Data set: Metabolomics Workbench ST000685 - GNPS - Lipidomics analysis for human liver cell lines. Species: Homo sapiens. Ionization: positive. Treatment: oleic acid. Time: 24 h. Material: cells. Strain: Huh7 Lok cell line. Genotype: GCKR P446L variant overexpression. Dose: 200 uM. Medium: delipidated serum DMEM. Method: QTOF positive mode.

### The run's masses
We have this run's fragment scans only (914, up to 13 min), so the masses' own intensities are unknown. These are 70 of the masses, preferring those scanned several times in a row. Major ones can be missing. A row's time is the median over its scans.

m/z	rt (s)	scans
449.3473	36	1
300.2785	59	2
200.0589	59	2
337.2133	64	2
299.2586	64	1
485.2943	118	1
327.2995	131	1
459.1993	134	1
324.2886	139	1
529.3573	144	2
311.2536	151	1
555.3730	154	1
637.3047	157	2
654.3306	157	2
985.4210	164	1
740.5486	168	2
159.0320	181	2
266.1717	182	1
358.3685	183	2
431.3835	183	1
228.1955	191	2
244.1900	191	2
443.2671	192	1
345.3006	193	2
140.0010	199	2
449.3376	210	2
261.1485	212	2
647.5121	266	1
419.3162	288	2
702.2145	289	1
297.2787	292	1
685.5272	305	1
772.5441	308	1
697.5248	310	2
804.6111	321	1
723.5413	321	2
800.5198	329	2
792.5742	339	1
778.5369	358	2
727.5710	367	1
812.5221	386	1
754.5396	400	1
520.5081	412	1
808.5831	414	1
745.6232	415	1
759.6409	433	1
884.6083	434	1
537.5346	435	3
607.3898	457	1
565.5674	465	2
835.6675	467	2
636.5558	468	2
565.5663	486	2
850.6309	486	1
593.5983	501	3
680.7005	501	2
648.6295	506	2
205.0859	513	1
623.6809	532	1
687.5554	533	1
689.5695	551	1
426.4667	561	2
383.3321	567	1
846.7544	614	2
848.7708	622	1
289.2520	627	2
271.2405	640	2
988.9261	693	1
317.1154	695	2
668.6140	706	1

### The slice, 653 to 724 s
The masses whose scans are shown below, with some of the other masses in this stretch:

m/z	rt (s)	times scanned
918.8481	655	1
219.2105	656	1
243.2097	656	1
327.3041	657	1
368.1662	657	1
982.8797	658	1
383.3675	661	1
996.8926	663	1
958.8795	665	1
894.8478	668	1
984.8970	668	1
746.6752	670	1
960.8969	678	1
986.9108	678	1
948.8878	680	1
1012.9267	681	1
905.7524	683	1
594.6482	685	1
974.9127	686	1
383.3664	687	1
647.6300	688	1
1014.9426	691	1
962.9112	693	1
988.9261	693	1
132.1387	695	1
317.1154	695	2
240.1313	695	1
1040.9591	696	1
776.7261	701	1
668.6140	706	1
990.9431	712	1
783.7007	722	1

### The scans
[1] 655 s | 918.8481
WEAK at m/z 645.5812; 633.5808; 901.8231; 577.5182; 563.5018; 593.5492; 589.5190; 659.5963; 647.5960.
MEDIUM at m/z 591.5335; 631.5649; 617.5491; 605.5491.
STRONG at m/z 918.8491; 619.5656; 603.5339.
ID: Level 3: TG 55:2 | C58H108O6 | [M+NH4]+. Only the total of carbons and double bonds is known.
Annotated peaks:
  591.5335: C38H71O4+
  603.5339: C39H71O4+
  605.5491: C39H73O4+
  617.5491: C40H73O4+
  619.5656: C40H75O4+
  631.5649: C41H75O4+
  633.5808: C41H77O4+
  645.5812: C42H77O4+
  901.8231: C58H109O6+
  918.8491: C58H112NO6+ precursor

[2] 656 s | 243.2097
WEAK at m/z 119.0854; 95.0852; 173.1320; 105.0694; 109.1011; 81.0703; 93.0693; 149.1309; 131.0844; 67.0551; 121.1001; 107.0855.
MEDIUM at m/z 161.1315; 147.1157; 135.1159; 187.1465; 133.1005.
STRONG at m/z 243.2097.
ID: The ion is C18H27+.
Annotated peaks:
  67.0551: C5H7+
  81.0703: C6H9+
  93.0693: C7H9+
  95.0852: C7H11+
  105.0694: C8H9+
  107.0855: C8H11+
  109.1011: C8H13+
  119.0854: C9H11+
  121.1001: C9H13+
  131.0844: C10H11+
  133.1005: C10H13+
  135.1159: C10H15+
  147.1157: C11H15+
  149.1309: C11H17+
  161.1315: C12H17+
  173.1320: C13H17+
  187.1465: C14H19+
  243.2097: C18H27+ precursor

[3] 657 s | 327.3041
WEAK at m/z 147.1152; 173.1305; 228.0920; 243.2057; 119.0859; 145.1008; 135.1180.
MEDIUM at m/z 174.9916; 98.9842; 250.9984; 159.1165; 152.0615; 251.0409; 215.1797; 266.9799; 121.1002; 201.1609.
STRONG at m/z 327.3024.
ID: Low-mass fragments fit 159.1165 C12H15+, 145.1008 C11H13+, 121.1002 C9H13+, 119.0859 C9H11+.

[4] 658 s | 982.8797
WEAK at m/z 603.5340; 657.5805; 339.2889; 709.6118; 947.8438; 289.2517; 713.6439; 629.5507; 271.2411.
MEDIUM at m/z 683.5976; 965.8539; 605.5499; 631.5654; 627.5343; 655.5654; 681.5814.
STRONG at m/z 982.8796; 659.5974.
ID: triacylglycerol; TG 60:5; C63H112O6; [M+NH4]+. Sum composition; the individual chains are not resolved.
Annotated peaks:
  271.2411: C20H31+
  289.2517: C20H33O+
  339.2889: C21H39O3+
  603.5340: C39H71O4+
  605.5499: C39H73O4+
  627.5343: C41H71O4+
  629.5507: C41H73O4+
  631.5654: C41H75O4+
  655.5654: C43H75O4+
  657.5805: C43H77O4+
  659.5974: C43H79O4+
  681.5814: C45H77O4+
  683.5976: C45H79O4+
  709.6118: C47H81O4+
  713.6439: C47H85O4+
  947.8438: C63H111O5+
  965.8539: C63H113O6+
  982.8796: C63H116NO6+ precursor

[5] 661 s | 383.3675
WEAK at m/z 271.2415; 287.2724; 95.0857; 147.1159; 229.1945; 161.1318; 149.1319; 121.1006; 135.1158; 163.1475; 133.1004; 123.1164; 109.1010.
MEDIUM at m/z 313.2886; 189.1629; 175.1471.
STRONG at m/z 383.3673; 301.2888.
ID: The ion is C28H47+. Class: Steroids and steroid derivatives.
Annotated peaks:
  95.0857: C7H11+
  109.1010: C8H13+
  121.1006: C9H13+
  123.1164: C9H15+
  133.1004: C10H13+
  135.1158: C10H15+
  147.1159: C11H15+
  149.1319: C11H17+
  161.1318: C12H17+
  163.1475: C12H19+
  175.1471: C13H19+
  189.1629: C14H21+
  229.1945: C17H25+
  271.2415: C20H31+
  287.2724: C21H35+
  301.2888: C22H37+
  313.2886: C23H37+
  383.3673: C28H47+ precursor

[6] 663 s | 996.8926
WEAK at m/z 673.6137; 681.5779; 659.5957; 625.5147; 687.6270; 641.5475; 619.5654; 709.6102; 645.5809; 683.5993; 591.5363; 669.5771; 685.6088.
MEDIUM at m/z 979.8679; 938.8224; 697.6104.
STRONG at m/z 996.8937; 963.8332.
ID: Level 3: TG 61:5 | C64H114O6 | [M+NH4]+. Only the total of carbons and double bonds is known.
Annotated peaks:
  619.5654: C40H75O4+
  625.5147: C41H69O4+
  641.5475: C42H73O4+
  645.5809: C42H77O4+
  659.5957: C43H79O4+
  669.5771: C44H77O4+
  673.6137: C44H81O4+
  681.5779: C45H77O4+
  683.5993: C45H79O4+
  685.6088: C45H81O4+
  687.6270: C45H83O4+
  697.6104: C46H81O4+
  709.6102: C47H81O4+
  938.8224: C61H110O6+•
  979.8679: C64H115O6+
  996.8937: C64H118NO6+ precursor

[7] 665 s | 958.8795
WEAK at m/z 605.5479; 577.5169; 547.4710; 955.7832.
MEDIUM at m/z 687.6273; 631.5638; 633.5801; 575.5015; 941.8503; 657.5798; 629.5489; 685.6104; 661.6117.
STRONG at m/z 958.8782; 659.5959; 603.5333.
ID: Lipid: TG 58:3 (C61H112O6, [M+NH4]+).
Annotated peaks:
  575.5015: C37H67O4+
  603.5333: C39H71O4+
  605.5479: C39H73O4+
  629.5489: C41H73O4+
  631.5638: C41H75O4+
  633.5801: C41H77O4+
  657.5798: C43H77O4+
  659.5959: C43H79O4+
  661.6117: C43H81O4+
  685.6104: C45H81O4+
  687.6273: C45H83O4+
  941.8503: C61H113O6+
  958.8782: C61H116NO6+ precursor

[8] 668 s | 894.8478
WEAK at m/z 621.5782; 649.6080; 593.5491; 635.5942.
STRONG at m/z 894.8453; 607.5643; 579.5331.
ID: triacylglycerol; TG 53:0; C56H108O6; [M+NH4]+.
Annotated peaks:
  579.5331: C37H71O4+
  607.5643: C39H75O4+
  621.5782: C40H77O4+
  894.8453: C56H112NO6+ precursor

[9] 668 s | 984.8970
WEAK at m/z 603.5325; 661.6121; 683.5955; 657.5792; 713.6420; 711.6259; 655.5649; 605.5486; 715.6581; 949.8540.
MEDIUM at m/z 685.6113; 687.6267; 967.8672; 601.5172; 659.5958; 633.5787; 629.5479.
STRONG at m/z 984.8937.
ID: [M+NH4]+ of TG 60:4, C63H114O6 (rule-based lipid annotation).
Annotated peaks:
  601.5172: C39H69O4+
  603.5325: C39H71O4+
  605.5486: C39H73O4+
  629.5479: C41H73O4+
  633.5787: C41H77O4+
  655.5649: C43H75O4+
  657.5792: C43H77O4+
  659.5958: C43H79O4+
  661.6121: C43H81O4+
  683.5955: C45H79O4+
  685.6113: C45H81O4+
  687.6267: C45H83O4+
  711.6259: C47H83O4+
  713.6420: C47H85O4+
  715.6581: C47H87O4+
  949.8540: C63H113O5+
  967.8672: C63H115O6+
  984.8937: C63H118NO6+ precursor

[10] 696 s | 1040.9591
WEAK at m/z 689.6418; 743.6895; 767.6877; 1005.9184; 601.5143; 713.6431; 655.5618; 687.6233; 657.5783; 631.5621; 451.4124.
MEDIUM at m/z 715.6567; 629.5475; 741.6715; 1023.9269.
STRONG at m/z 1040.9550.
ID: Likely formula C67H122O6 ([M+NH4]+, ion C67H126NO6+).
Annotated peaks:
  601.5143: C39H69O4+
  629.5475: C41H73O4+
  655.5618: C43H75O4+
  687.6233: C45H83O4+
  689.6418: C45H85O4+
  713.6431: C47H85O4+
  715.6567: C47H87O4+
  741.6715: C49H89O4+
  743.6895: C49H91O4+
  767.6877: C51H91O4+
  1005.9184: C67H121O5+
  1023.9269: C67H123O6+
  1040.9550: C67H126NO6+ precursor

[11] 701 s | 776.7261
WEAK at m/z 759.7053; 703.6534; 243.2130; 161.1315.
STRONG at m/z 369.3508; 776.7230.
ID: A weak lead: CE 26:3, C53H90O2, [M+NH4]+.
Annotated peaks:
  369.3508: C27H45+
  776.7230: C53H94NO2+ precursor

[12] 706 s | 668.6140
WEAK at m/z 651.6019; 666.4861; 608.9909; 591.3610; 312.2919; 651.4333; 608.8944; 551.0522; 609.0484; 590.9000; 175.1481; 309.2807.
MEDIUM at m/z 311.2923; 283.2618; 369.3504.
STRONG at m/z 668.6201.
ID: Formula candidates: C41H82NO5+, score 0.12.

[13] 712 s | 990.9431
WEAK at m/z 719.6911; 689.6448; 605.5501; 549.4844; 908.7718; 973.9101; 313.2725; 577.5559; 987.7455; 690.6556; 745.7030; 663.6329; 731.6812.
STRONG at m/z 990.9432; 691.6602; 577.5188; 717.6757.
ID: Level 3: TG 60:1 | C63H120O6 | [M+NH4]+. Only the total of carbons and double bonds is known.
Annotated peaks:
  549.4844: C35H65O4+
  577.5188: C37H69O4+
  605.5501: C39H73O4+
  689.6448: C45H85O4+
  691.6602: C45H87O4+
  717.6757: C47H89O4+
  719.6911: C47H91O4+
  990.9432: C63H124NO6+ precursor

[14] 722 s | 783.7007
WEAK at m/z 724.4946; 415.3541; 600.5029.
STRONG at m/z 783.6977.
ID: Ion formula probably C53H92NaO2+. This ion alone may not settle the call.

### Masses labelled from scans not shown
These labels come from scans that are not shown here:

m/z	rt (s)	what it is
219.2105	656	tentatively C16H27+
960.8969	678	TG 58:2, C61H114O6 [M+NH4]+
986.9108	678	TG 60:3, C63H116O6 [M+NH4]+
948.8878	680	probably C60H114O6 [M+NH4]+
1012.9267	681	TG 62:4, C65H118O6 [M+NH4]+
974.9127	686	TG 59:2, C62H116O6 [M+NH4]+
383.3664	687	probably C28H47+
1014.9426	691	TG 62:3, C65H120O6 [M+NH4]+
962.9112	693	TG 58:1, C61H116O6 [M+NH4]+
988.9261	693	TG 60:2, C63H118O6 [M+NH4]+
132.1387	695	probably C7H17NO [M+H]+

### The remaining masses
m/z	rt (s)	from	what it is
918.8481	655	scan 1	TG 55:2, C58H108O6 [M+NH4]+
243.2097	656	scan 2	C18H27+
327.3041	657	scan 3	unassigned
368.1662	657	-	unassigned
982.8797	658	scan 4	TG 60:5, C63H112O6 [M+NH4]+
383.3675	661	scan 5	C28H47+
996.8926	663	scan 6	TG 61:5, C64H114O6 [M+NH4]+
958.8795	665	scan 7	TG 58:3, C61H112O6 [M+NH4]+
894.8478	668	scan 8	TG 53:0, C56H108O6 [M+NH4]+
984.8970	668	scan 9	TG 60:4, C63H114O6 [M+NH4]+
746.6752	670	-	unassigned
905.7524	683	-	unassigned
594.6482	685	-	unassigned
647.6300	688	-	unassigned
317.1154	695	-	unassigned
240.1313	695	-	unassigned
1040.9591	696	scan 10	probably C67H122O6 [M+NH4]+
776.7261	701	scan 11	tentatively CE 26:3, C53H90O2 [M+NH4]+
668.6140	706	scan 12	unassigned
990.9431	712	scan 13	TG 60:1, C63H120O6 [M+NH4]+
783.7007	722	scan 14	tentatively C53H92NaO2+